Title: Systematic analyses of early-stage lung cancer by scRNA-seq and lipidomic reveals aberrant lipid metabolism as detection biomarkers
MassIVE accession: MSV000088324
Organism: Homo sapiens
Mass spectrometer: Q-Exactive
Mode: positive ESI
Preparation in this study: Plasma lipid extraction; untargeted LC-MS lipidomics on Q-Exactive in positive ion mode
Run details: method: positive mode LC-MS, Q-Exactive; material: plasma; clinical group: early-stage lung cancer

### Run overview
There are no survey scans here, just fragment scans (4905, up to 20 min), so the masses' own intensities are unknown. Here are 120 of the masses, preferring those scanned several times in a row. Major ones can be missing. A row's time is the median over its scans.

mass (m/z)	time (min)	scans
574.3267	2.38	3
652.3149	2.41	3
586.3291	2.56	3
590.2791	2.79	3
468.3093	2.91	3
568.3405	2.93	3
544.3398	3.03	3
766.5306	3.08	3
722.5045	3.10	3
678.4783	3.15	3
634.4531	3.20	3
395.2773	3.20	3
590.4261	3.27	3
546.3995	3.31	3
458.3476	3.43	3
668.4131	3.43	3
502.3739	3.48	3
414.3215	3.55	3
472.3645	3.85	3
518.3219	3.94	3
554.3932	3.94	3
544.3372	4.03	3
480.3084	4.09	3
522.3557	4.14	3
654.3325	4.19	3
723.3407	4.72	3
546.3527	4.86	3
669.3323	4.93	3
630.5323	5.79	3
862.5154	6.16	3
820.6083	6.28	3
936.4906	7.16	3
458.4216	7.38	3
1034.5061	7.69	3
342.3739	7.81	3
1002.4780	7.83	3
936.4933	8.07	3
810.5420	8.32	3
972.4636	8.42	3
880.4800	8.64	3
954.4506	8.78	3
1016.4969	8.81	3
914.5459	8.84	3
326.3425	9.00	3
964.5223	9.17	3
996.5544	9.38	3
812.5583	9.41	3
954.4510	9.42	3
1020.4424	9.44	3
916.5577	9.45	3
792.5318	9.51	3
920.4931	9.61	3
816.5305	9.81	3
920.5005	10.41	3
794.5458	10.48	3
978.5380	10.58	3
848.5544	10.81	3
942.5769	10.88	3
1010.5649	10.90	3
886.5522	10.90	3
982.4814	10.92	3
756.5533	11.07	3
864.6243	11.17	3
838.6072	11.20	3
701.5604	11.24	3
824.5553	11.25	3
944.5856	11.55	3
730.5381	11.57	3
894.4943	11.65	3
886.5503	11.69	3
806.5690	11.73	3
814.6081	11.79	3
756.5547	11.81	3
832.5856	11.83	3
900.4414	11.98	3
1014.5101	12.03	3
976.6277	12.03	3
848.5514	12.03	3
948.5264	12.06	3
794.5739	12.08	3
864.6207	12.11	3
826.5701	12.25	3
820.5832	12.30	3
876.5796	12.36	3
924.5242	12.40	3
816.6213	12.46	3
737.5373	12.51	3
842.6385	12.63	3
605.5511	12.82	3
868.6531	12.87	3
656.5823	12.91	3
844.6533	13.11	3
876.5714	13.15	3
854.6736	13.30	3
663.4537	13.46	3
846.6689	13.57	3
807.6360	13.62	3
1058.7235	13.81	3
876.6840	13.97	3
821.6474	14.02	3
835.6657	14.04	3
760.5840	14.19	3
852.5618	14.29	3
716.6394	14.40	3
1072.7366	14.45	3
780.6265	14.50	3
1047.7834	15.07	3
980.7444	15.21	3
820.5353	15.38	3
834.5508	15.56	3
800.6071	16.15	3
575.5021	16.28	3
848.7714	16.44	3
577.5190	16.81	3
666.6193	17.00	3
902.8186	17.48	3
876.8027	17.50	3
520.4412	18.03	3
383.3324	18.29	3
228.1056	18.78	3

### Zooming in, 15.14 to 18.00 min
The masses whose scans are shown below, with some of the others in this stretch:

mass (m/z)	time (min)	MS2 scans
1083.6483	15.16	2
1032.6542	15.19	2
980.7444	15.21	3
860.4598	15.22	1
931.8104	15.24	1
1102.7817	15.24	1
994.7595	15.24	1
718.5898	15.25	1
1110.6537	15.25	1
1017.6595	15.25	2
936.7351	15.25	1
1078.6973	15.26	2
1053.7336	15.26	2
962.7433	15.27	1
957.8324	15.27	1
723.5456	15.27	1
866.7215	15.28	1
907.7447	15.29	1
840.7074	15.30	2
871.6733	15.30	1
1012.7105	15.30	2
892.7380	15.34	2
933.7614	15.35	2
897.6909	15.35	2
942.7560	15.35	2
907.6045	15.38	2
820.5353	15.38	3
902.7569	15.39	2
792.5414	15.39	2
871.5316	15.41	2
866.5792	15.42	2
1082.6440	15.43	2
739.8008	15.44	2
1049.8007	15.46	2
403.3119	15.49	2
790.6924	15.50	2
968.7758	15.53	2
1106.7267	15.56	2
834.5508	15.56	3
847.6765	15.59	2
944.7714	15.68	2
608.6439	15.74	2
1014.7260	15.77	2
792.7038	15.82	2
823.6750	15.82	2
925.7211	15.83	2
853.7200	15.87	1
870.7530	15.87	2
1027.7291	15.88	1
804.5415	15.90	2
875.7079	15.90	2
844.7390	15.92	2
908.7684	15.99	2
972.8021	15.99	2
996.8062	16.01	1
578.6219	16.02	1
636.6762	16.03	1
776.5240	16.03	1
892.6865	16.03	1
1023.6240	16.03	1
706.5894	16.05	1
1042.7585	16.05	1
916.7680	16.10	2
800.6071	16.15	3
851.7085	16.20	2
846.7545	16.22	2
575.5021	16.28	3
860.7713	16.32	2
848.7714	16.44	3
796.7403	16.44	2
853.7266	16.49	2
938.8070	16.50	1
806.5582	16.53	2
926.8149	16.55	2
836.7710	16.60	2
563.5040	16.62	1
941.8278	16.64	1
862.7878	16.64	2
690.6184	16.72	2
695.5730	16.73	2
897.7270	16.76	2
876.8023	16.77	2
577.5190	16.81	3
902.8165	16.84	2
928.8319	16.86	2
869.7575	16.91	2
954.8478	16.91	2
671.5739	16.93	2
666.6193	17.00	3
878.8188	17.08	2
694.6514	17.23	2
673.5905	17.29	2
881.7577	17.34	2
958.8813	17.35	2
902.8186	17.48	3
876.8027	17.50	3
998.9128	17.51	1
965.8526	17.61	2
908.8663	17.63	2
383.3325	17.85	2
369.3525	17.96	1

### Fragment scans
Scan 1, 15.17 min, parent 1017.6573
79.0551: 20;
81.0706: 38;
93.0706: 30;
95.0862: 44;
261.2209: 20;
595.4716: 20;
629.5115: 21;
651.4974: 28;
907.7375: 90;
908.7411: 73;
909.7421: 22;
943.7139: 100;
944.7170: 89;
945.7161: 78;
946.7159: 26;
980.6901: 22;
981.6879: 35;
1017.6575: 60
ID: Mass differences fit HCl to 981.6879. Fragments with one fitting formula: 95.0862 C7H11+, 93.0706 C7H9+, 81.0706 C6H9+, 79.0551 C6H7+.

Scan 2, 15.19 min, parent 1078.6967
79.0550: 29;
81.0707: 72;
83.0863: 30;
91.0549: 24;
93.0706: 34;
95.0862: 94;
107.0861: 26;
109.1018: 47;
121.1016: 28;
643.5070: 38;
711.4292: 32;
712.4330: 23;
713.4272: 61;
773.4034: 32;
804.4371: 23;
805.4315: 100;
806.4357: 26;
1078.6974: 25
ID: Fragments with one fitting formula: 121.1016 C9H13+, 109.1018 C8H13+, 107.0861 C8H11+, 95.0862 C7H11+, 93.0706 C7H9+, 91.0549 C7H7+, 83.0863 C6H11+, 81.0707 C6H9+, 79.0550 C6H7+. Often a marker: 91.0549 (benzyl or tropylium); isomers are possible.

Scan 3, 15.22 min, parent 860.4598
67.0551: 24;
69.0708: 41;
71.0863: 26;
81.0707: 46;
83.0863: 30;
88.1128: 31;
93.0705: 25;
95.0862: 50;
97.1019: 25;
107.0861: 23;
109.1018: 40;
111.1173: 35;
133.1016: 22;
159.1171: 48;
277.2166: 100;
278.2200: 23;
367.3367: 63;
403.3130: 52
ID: Fragments with one fitting formula: 133.1016 C10H13+, 111.1173 C8H15+, 109.1018 C8H13+, 107.0861 C8H11+, 97.1019 C7H13+, 95.0862 C7H11+, 93.0705 C7H9+, 88.1128 C5H14N+, 83.0863 C6H11+, 81.0707 C6H9+, 71.0863 C5H11+, 69.0708 C5H9+, 67.0551 C5H7+.

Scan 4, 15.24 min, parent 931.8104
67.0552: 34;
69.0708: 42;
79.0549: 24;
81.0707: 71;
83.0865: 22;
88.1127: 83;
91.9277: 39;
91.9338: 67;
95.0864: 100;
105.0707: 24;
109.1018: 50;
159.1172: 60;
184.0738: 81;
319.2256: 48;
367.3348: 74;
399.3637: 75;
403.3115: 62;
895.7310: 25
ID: Fragments with one fitting formula: 159.1172 C12H15+, 109.1018 C8H13+, 105.0707 C8H9+, 95.0864 C7H11+, 88.1127 C5H14N+, 83.0865 C6H11+, 81.0707 C6H9+, 79.0549 C6H7+, 69.0708 C5H9+, 67.0552 C5H7+.

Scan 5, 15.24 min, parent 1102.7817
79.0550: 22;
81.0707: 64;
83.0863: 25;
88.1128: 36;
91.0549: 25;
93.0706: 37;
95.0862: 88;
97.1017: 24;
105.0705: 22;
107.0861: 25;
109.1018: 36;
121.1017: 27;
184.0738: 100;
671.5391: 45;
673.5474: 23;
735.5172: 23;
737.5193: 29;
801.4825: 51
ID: Fragments with one fitting formula: 121.1017 C9H13+, 109.1018 C8H13+, 107.0861 C8H11+, 105.0705 C8H9+, 97.1017 C7H13+, 95.0862 C7H11+, 93.0706 C7H9+, 91.0549 C7H7+, 88.1128 C5H14N+, 83.0863 C6H11+, 81.0707 C6H9+, 79.0550 C6H7+. Often a marker: 91.0549 (benzyl or tropylium); isomers are possible.

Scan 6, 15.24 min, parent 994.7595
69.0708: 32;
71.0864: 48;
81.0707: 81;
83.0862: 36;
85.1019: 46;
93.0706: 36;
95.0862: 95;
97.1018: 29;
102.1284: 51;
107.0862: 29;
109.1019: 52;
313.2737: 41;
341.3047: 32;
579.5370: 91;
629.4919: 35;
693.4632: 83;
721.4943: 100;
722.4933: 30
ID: Fragments with one fitting formula: 109.1019 C8H13+, 107.0862 C8H11+, 102.1284 C6H16N+, 97.1018 C7H13+, 95.0862 C7H11+, 93.0706 C7H9+, 85.1019 C6H13+, 83.0862 C6H11+, 81.0707 C6H9+, 71.0864 C5H11+, 69.0708 C5H9+.

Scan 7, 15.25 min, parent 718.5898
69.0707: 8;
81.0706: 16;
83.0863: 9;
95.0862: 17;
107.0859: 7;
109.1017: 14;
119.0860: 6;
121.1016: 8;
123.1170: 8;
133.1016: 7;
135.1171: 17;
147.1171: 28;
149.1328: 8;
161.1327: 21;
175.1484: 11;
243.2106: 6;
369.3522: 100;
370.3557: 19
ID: Fragments with one fitting formula: 149.1328 C11H17+, 147.1171 C11H15+, 135.1171 C10H15+, 133.1016 C10H13+, 123.1170 C9H15+, 121.1016 C9H13+, 119.0860 C9H11+, 109.1017 C8H13+, 107.0859 C8H11+, 95.0862 C7H11+, 83.0863 C6H11+, 81.0706 C6H9+, 69.0707 C5H9+.

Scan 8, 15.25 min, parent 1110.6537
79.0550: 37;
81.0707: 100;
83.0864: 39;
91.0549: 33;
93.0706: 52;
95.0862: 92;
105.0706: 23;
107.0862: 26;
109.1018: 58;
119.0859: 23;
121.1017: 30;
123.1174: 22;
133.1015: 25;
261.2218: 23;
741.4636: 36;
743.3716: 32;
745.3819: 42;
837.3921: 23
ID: Fragments with one fitting formula: 133.1015 C10H13+, 123.1174 C9H15+, 121.1017 C9H13+, 119.0859 C9H11+, 109.1018 C8H13+, 107.0862 C8H11+, 105.0706 C8H9+, 95.0862 C7H11+, 93.0706 C7H9+, 91.0549 C7H7+, 83.0864 C6H11+, 81.0707 C6H9+, 79.0550 C6H7+. Often a marker: 91.0549 (benzyl or tropylium); isomers are possible.

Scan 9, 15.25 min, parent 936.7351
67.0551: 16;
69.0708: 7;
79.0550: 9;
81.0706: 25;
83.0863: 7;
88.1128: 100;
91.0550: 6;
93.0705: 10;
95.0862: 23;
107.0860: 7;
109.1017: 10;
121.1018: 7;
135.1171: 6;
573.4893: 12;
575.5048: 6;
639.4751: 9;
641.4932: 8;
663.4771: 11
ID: Fragments with one fitting formula: 135.1171 C10H15+, 121.1018 C9H13+, 109.1017 C8H13+, 107.0860 C8H11+, 95.0862 C7H11+, 93.0705 C7H9+, 91.0550 C7H7+, 88.1128 C5H14N+, 83.0863 C6H11+, 81.0706 C6H9+, 79.0550 C6H7+, 69.0708 C5H9+, 67.0551 C5H7+.

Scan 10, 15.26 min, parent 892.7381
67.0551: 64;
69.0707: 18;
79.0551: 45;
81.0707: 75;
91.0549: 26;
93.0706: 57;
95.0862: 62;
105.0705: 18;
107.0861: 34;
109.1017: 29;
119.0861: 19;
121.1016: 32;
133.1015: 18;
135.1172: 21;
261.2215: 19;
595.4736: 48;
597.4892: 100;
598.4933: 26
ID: Level 3: TG 54:8 | C57H94O6 | [M+NH4]+.
Peak assignments:
67.0551 C5H7+
69.0707 C5H9+
79.0551 C6H7+
81.0707 C6H9+
91.0549 C7H7+
93.0706 C7H9+
95.0862 C7H11+
105.0705 C8H9+
107.0861 C8H11+
109.1017 C8H13+
119.0861 C9H11+
121.1016 C9H13+
133.1015 C10H13+
135.1172 C10H15+
261.2215 C18H29O+
595.4736 C39H63O4+
597.4892 C39H65O4+

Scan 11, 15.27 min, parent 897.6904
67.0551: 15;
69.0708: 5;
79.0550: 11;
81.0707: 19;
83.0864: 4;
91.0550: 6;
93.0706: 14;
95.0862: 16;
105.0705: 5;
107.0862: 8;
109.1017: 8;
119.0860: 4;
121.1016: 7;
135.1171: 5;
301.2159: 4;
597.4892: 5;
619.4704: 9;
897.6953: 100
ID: Elutes with scan 10, and the two masses fit one molecule, C57H94O6, as [M+NH4]+ there and [M+Na]+ here. The ion is then C57H94NaO6+.
Peak assignments:
67.0551 C5H7+
69.0708 C5H9+
79.0550 C6H7+
81.0707 C6H9+
83.0864 C6H11+
91.0550 C7H7+
93.0706 C7H9+
95.0862 C7H11+
105.0705 C8H9+
107.0862 C8H11+
109.1017 C8H13+
119.0860 C9H11+
121.1016 C9H13+
135.1171 C10H15+
897.6953 precursor

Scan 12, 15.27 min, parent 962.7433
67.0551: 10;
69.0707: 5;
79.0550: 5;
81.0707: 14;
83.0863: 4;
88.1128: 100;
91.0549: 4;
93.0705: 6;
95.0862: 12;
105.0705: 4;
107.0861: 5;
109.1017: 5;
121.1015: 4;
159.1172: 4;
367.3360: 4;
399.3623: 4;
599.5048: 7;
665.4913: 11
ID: Fragments with one fitting formula: 109.1017 C8H13+, 95.0862 C7H11+, 93.0705 C7H9+, 88.1128 C5H14N+, 81.0707 C6H9+, 79.0550 C6H7+, 67.0551 C5H7+.

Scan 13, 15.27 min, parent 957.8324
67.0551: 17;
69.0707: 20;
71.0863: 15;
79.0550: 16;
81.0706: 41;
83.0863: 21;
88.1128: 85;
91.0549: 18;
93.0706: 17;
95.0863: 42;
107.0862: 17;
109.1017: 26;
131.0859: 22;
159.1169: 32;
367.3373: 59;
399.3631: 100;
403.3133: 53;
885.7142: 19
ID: Fragments with one fitting formula: 131.0859 C10H11+, 109.1017 C8H13+, 107.0862 C8H11+, 95.0863 C7H11+, 93.0706 C7H9+, 91.0549 C7H7+, 88.1128 C5H14N+, 83.0863 C6H11+, 81.0706 C6H9+, 79.0550 C6H7+, 71.0863 C5H11+, 69.0707 C5H9+, 67.0551 C5H7+. Often a marker: 91.0549 (benzyl or tropylium); isomers are possible.

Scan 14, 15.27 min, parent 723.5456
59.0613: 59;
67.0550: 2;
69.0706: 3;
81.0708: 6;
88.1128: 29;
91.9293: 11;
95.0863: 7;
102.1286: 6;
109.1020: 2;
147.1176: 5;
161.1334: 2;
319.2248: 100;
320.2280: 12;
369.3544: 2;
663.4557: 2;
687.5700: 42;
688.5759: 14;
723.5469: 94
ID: Mass differences fit HCl to 687.5700. Fragments with one fitting formula: 102.1286 C6H16N+, 95.0863 C7H11+, 88.1128 C5H14N+, 81.0708 C6H9+, 59.0613 C2H7N2+.

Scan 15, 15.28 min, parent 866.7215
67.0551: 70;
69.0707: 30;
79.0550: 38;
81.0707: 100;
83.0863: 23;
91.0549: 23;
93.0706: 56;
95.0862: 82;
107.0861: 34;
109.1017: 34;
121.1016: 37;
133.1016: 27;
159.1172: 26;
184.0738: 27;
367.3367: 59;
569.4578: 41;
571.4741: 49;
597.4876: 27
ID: Lipid: TG 52:7 (C55H92O6, [M+NH4]+).
Peak assignments:
67.0551 C5H7+
69.0707 C5H9+
79.0550 C6H7+
81.0707 C6H9+
83.0863 C6H11+
91.0549 C7H7+
93.0706 C7H9+
95.0862 C7H11+
107.0861 C8H11+
109.1017 C8H13+
121.1016 C9H13+
133.1016 C10H13+
159.1172 C12H15+
367.3367 C27H43+
569.4578 C37H61O4+
571.4741 C37H63O4+
597.4876 C39H65O4+

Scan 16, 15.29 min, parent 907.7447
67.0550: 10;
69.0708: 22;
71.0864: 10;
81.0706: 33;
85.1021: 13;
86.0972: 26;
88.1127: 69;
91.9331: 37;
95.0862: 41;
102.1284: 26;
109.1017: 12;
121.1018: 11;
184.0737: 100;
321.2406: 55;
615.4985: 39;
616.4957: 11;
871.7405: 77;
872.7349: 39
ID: Fragments with one fitting formula: 121.1018 C9H13+, 109.1017 C8H13+, 102.1284 C6H16N+, 95.0862 C7H11+, 88.1127 C5H14N+, 86.0972 C5H12N+, 85.1021 C6H13+, 81.0706 C6H9+, 71.0864 C5H11+, 69.0708 C5H9+, 67.0550 C5H7+.

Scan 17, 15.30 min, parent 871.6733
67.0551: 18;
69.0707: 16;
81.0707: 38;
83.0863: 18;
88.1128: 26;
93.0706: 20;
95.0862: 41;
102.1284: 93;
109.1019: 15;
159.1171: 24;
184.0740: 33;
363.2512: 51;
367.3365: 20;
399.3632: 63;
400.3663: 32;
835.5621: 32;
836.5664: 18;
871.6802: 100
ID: Elutes with scan 15, and the two masses fit one molecule, C55H92O6, as [M+NH4]+ there and [M+Na]+ here. Going by this scan only: Fragments with one fitting formula: 109.1019 C8H13+, 102.1284 C6H16N+, 95.0862 C7H11+, 93.0706 C7H9+, 88.1128 C5H14N+, 83.0863 C6H11+, 81.0707 C6H9+, 69.0707 C5H9+, 67.0551 C5H7+.

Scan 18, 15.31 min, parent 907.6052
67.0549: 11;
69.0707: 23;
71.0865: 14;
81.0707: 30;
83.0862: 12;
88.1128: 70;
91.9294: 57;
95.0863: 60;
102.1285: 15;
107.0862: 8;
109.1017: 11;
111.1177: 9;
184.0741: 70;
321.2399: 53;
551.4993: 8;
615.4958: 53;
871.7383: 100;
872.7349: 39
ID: Fragments with one fitting formula: 111.1177 C8H15+, 109.1017 C8H13+, 107.0862 C8H11+, 102.1285 C6H16N+, 95.0863 C7H11+, 88.1128 C5H14N+, 83.0862 C6H11+, 81.0707 C6H9+, 71.0865 C5H11+, 69.0707 C5H9+, 67.0549 C5H7+.

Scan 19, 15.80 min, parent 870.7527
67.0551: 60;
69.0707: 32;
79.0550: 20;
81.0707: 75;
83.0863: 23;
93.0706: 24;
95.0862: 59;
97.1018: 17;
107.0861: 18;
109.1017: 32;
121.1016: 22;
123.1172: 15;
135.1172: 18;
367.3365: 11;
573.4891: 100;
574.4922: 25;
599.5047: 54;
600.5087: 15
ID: Lipid: TG 52:5 (C55H96O6, [M+NH4]+). Sum composition; the individual chains are not resolved.
Peak assignments:
67.0551 C5H7+
69.0707 C5H9+
79.0550 C6H7+
81.0707 C6H9+
83.0863 C6H11+
93.0706 C7H9+
95.0862 C7H11+
97.1018 C7H13+
107.0861 C8H11+
109.1017 C8H13+
121.1016 C9H13+
123.1172 C9H15+
135.1172 C10H15+
367.3365 C27H43+
573.4891 C37H65O4+
599.5047 C39H67O4+

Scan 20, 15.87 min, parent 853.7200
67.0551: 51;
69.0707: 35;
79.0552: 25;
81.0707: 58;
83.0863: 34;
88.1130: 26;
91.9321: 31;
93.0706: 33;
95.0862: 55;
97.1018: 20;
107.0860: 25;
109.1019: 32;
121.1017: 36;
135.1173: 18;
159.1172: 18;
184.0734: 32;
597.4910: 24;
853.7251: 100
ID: Elutes with scan 19, and the two masses fit one molecule, C55H96O6, as [M+NH4]+ there and [M+H]+ here. Going by this scan only: Level 4: C50H98N2O6P+.
Peak assignments:
67.0551 C5H7+
69.0707 C5H9+
79.0552 C6H7+
81.0707 C6H9+
83.0863 C6H11+
88.1130 C5H14N+
93.0706 C7H9+
95.0862 C7H11+
97.1018 C7H13+
107.0860 C8H11+
109.1019 C8H13+
121.1017 C9H13+
135.1173 C10H15+
159.1172 C12H15+
184.0734 C5H15NO4P+
853.7251 precursor

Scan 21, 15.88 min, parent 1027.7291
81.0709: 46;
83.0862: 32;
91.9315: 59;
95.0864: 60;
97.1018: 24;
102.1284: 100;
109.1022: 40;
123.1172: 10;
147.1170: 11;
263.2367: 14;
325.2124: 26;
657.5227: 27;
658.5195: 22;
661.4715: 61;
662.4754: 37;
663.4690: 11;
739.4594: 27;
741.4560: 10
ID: Fragments with one fitting formula: 123.1172 C9H15+, 109.1022 C8H13+, 102.1284 C6H16N+, 97.1018 C7H13+, 95.0864 C7H11+, 83.0862 C6H11+, 81.0709 C6H9+.

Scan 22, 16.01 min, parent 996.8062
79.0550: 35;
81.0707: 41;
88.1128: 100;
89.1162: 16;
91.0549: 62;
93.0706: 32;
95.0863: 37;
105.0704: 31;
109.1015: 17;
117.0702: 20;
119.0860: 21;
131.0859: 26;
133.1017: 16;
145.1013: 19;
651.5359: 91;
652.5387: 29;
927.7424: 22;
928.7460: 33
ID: Ion formula C65H106NO6+; adduct and structure open. (p = 0.99).
Peak assignments:
79.0550 C6H7+
81.0707 C6H9+
91.0549 C7H7+
93.0706 C7H9+
95.0863 C7H11+
105.0704 C8H9+
109.1015 C8H13+
117.0702 C9H9+
119.0860 C9H11+
131.0859 C10H11+
133.1017 C10H13+
145.1013 C11H13+
651.5359 C43H71O4+
927.7424 C61H99O6+
928.7460 C60H98NO6+

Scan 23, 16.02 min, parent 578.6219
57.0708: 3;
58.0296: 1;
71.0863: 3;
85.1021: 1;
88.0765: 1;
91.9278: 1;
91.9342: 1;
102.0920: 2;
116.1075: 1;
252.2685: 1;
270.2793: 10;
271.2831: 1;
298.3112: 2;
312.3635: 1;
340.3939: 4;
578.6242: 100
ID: Likely formula C39H79NO ([M+H]+, ion C39H80NO+). (p = 0.86).
Peak assignments:
57.0708 C4H9+
58.0296 C2H4NO+
71.0863 C5H11+
85.1021 C6H13+
88.0765 C4H10NO+
102.0920 C5H12NO+
116.1075 C6H14NO+
252.2685 C17H34N+
270.2793 C17H36NO+
298.3112 C19H40NO+
312.3635 C21H46N+
340.3939 C23H50N+
578.6242 precursor
Possible structures for C39H79NO [M+H]+ (probability):
CCCCCCCCCCCCCCCCCCCCCCN(C)C(=O)CCCCCCCCCCCCCCC (in silico): 9%
CCCCCCCCCCCCCCCCCCCCCCNC(=O)CCCCCCCCCCCCCCCC (in silico): 4%
other: 87%

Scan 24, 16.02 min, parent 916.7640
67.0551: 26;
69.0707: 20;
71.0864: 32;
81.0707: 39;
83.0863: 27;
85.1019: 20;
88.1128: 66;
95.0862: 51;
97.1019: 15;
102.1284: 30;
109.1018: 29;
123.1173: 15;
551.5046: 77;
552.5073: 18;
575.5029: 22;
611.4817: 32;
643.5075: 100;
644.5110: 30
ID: Fragments with one fitting formula: 123.1173 C9H15+, 109.1018 C8H13+, 102.1284 C6H16N+, 97.1019 C7H13+, 95.0862 C7H11+, 88.1128 C5H14N+, 85.1019 C6H13+, 83.0863 C6H11+, 81.0707 C6H9+, 71.0864 C5H11+, 69.0707 C5H9+, 67.0551 C5H7+.

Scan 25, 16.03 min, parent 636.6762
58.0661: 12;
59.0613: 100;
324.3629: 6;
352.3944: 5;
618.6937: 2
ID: Tentative formulas, best first: C41H86N3O+ 0.71. The first would be C41H85N3O as [M+H]+. If C41H86N3O+: assigned product ions: 352.3944 C24H50N+, 324.3629 C22H46N+, 59.0613 C2H7N2+, 58.0661 C3H8N+.

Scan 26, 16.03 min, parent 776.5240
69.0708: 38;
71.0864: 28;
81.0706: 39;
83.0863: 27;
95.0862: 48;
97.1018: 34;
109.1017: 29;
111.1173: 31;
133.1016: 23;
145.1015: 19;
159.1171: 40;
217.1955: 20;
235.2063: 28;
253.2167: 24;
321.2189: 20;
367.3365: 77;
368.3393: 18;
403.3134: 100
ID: Fragments with one fitting formula: 159.1171 C12H15+, 145.1015 C11H13+, 133.1016 C10H13+, 111.1173 C8H15+, 109.1017 C8H13+, 97.1018 C7H13+, 95.0862 C7H11+, 83.0863 C6H11+, 81.0706 C6H9+, 71.0864 C5H11+, 69.0708 C5H9+.

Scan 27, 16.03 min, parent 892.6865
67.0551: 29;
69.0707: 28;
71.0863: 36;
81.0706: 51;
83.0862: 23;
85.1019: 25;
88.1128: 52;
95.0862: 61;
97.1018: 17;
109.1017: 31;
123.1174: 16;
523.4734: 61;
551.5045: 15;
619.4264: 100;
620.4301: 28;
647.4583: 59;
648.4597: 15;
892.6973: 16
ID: Fragments with one fitting formula: 123.1174 C9H15+, 109.1017 C8H13+, 97.1018 C7H13+, 95.0862 C7H11+, 88.1128 C5H14N+, 85.1019 C6H13+, 83.0862 C6H11+, 81.0706 C6H9+, 71.0863 C5H11+, 69.0707 C5H9+, 67.0551 C5H7+.

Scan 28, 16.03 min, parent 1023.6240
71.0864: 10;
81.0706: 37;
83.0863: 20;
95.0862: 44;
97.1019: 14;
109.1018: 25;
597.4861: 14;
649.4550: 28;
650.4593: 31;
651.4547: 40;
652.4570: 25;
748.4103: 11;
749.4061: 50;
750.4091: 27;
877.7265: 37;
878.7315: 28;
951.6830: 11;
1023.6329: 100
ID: Fragments with one fitting formula: 109.1018 C8H13+, 97.1019 C7H13+, 95.0862 C7H11+, 83.0863 C6H11+, 81.0706 C6H9+, 71.0864 C5H11+.

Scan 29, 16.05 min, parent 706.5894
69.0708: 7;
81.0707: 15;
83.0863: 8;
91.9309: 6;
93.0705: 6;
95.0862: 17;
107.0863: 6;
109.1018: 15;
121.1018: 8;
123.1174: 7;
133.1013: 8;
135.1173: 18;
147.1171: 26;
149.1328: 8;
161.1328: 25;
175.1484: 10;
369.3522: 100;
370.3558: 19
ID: Fragments with one fitting formula: 161.1328 C12H17+, 149.1328 C11H17+, 147.1171 C11H15+, 135.1173 C10H15+, 133.1013 C10H13+, 123.1174 C9H15+, 121.1018 C9H13+, 109.1018 C8H13+, 107.0863 C8H11+, 95.0862 C7H11+, 93.0705 C7H9+, 83.0863 C6H11+, 81.0707 C6H9+, 69.0708 C5H9+.

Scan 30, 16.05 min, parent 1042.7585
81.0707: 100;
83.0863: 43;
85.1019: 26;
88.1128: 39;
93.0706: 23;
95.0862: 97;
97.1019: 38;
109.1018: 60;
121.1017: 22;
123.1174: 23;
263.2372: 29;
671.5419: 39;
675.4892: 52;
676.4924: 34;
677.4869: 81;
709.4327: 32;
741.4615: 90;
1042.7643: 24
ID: Fragments with one fitting formula: 123.1174 C9H15+, 121.1017 C9H13+, 109.1018 C8H13+, 97.1019 C7H13+, 95.0862 C7H11+, 93.0706 C7H9+, 88.1128 C5H14N+, 85.1019 C6H13+, 83.0863 C6H11+, 81.0707 C6H9+.

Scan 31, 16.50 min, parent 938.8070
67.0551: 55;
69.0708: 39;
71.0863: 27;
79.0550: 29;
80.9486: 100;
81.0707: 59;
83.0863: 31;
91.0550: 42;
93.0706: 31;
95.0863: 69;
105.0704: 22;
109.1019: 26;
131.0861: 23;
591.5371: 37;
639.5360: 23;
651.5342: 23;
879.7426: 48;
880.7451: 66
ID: Best ion formula, uncertain: C60H106NO6+. The selected precursor is its M+2 isotope peak. (p = 0.72)

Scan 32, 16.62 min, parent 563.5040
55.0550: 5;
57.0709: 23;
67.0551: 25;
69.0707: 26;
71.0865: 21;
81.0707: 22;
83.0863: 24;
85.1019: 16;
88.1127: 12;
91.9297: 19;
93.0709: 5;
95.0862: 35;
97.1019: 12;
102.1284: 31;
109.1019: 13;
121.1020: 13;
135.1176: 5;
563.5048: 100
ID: Likely formula C36H68O5 ([M+H-H2O]+, ion C36H67O4+). (p = 0.92). Likely class: Glycerolipids.
Peak assignments:
55.0550 C4H7+
57.0709 C4H9+
67.0551 C5H7+
69.0707 C5H9+
71.0865 C5H11+
81.0707 C6H9+
83.0863 C6H11+
85.1019 C6H13+
93.0709 C7H9+
95.0862 C7H11+
97.1019 C7H13+
109.1019 C8H13+
121.1020 C9H13+
135.1176 C10H15+
563.5048 precursor

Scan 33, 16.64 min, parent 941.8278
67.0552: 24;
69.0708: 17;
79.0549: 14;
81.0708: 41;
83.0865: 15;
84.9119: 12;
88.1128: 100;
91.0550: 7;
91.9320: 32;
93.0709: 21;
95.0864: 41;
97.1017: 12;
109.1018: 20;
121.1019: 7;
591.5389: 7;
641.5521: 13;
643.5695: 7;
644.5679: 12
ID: Ion formula C59H109N2O6+; adduct and structure open. This ion alone may not settle the call. (p = 0.92).
Peak assignments:
67.0552 C5H7+
69.0708 C5H9+
79.0549 C6H7+
81.0708 C6H9+
83.0865 C6H11+
88.1128 C5H14N+
91.0550 C7H7+
93.0709 C7H9+
95.0864 C7H11+
97.1017 C7H13+
109.1018 C8H13+
121.1019 C9H13+
591.5389 C38H71O4+
644.5679 C41H74NO4+

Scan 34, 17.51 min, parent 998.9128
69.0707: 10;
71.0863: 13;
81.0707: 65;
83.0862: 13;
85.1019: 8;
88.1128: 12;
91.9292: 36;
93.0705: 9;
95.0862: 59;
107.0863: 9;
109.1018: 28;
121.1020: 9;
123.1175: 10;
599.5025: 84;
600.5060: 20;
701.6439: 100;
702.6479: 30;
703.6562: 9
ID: Ion formula C64H120NO6+; adduct and structure open. (p = 1.00). Likely class: Glycerolipids.
Peak assignments:
69.0707 C5H9+
71.0863 C5H11+
81.0707 C6H9+
83.0862 C6H11+
85.1019 C6H13+
93.0705 C7H9+
95.0862 C7H11+
107.0863 C8H11+
109.1018 C8H13+
121.1020 C9H13+
123.1175 C9H15+
599.5025 C39H67O4+
701.6439 C46H85O4+

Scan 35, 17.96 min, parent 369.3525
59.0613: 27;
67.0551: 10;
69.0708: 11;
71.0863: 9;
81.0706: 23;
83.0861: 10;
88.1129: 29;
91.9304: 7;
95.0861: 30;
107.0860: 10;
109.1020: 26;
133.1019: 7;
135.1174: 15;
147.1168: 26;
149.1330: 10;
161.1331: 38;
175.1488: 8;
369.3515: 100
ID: Best ion formula, uncertain: C27H45+. (p = 0.78).
Peak assignments:
67.0551 C5H7+
69.0708 C5H9+
71.0863 C5H11+
81.0706 C6H9+
83.0861 C6H11+
95.0861 C7H11+
107.0860 C8H11+
109.1020 C8H13+
133.1019 C10H13+
135.1174 C10H15+
147.1168 C11H15+
149.1330 C11H17+
161.1331 C12H17+
175.1488 C13H19+
369.3515 precursor

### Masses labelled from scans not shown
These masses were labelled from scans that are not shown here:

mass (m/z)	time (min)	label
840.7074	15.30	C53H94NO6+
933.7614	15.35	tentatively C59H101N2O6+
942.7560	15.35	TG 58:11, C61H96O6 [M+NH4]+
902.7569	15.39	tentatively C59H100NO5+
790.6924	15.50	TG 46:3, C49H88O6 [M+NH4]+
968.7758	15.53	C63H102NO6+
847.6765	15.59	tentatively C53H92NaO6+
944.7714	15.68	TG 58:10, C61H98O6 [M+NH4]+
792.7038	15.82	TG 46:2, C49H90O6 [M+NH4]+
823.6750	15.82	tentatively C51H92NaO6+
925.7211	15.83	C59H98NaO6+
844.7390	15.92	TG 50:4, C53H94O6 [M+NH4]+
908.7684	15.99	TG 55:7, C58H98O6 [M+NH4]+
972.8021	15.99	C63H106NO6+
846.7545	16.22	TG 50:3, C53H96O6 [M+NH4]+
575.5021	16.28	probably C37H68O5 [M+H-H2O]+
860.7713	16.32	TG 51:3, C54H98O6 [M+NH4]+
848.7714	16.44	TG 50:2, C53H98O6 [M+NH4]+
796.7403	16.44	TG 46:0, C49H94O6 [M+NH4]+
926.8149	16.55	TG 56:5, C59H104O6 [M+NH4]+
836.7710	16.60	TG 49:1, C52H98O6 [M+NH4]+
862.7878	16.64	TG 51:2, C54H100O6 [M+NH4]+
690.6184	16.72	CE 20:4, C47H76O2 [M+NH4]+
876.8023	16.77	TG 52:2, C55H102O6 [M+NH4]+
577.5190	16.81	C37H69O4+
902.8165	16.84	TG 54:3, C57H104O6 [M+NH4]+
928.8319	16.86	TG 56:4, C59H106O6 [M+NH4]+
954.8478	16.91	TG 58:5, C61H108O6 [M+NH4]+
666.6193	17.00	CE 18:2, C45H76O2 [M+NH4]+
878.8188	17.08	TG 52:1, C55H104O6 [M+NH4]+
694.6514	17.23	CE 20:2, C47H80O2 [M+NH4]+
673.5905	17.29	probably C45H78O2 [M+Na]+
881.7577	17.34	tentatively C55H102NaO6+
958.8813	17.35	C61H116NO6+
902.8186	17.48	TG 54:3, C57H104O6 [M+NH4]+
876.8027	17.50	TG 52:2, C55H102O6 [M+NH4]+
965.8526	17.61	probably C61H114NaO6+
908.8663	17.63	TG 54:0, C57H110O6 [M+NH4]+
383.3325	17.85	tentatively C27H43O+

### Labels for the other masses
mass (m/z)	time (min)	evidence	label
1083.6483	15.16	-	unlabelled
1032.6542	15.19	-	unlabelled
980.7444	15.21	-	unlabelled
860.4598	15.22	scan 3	unlabelled
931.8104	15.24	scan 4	unlabelled
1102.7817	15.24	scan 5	unlabelled
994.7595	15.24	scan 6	unlabelled
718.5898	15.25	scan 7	unlabelled
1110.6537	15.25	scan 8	unlabelled
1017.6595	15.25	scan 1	unlabelled
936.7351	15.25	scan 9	unlabelled
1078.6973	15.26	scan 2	unlabelled
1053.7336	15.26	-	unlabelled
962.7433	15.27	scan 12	unlabelled
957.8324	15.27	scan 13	unlabelled
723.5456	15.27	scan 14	unlabelled
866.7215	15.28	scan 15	TG 52:7, C55H92O6 [M+NH4]+
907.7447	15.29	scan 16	unlabelled
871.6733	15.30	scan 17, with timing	probably [M+Na]+ of the molecule that gives 866.7215 (TG 52:7)
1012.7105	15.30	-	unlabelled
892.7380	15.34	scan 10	TG 54:8, C57H94O6 [M+NH4]+
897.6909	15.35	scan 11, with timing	probably [M+Na]+ of the molecule that gives 892.7380 (TG 54:8)
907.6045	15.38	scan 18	unlabelled
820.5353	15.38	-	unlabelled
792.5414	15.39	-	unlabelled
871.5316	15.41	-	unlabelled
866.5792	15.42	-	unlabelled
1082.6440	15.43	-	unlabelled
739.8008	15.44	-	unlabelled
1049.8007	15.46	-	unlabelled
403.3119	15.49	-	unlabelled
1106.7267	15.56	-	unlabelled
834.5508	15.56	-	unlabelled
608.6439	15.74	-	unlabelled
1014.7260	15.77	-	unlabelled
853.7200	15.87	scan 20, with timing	C50H98N2O6P+, though it may just be [M+H]+ of the molecule that gives 870.7530 (TG 52:5)
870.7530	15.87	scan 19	TG 52:5, C55H96O6 [M+NH4]+
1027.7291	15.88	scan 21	unlabelled
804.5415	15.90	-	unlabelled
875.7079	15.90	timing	probably [M+Na]+ of the molecule that gives 870.7530 (TG 52:5)
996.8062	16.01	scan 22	C65H106NO6+
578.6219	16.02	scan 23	probably C39H79NO [M+H]+
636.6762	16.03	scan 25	unlabelled
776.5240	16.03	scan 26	unlabelled
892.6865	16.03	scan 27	unlabelled
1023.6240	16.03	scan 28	unlabelled
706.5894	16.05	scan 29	unlabelled
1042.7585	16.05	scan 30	unlabelled
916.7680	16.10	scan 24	unlabelled
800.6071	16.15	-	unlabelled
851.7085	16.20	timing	probably [M+Na]+ of the molecule that gives 846.7545 (TG 50:3)
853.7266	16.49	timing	probably [M+Na]+ of the molecule that gives 848.7714 (TG 50:2)
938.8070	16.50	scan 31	perhaps an isotope peak of C60H106NO6+
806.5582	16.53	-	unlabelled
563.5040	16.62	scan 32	probably C36H68O5 [M+H-H2O]+
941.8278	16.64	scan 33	probably C59H109N2O6+
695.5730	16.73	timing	probably [M+Na]+ of the molecule that gives 690.6184 (CE 20:4)
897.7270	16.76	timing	probably [M+K]+ of the molecule that gives 876.8023 (TG 52:2)
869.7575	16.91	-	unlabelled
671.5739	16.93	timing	probably [M+Na]+ of the molecule that gives 666.6193 (CE 18:2)
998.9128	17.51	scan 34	C64H120NO6+
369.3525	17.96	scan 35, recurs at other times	tentatively C27H45+ (perhaps background, or a peak's tail)

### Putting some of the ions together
- At 15.28 min, 2 masses probably come from one molecule, TG 52:7 (C55H92O6): 866.7215 [M+NH4]+ and 871.6733 [M+Na]+.
- At 15.34 min, 2 masses probably come from one molecule, TG 54:8 (C57H94O6): 892.7380 [M+NH4]+ and 897.6909 [M+Na]+.
- At 15.87 min, 2 masses probably come from one molecule, TG 52:5 (C55H96O6): 870.7530 [M+NH4]+ and 875.7079 [M+Na]+.
- At 16.22 min, 2 masses probably come from one molecule, TG 50:3 (C53H96O6): 846.7545 [M+NH4]+ and 851.7085 [M+Na]+.
- At 16.44 min, 2 masses probably come from one molecule, TG 50:2 (C53H98O6): 848.7714 [M+NH4]+ and 853.7266 [M+Na]+.
- At 16.72 min, 2 masses probably come from one molecule, CE 20:4 (C47H76O2): 690.6184 [M+NH4]+ and 695.5730 [M+Na]+.
- At 16.77 min, 2 masses probably come from one molecule, TG 52:2 (C55H102O6): 876.8023 [M+NH4]+ and 897.7270 [M+K]+.
- At 17.00 min, 2 masses probably come from one molecule, CE 18:2 (C45H76O2): 666.6193 [M+NH4]+ and 671.5739 [M+Na]+.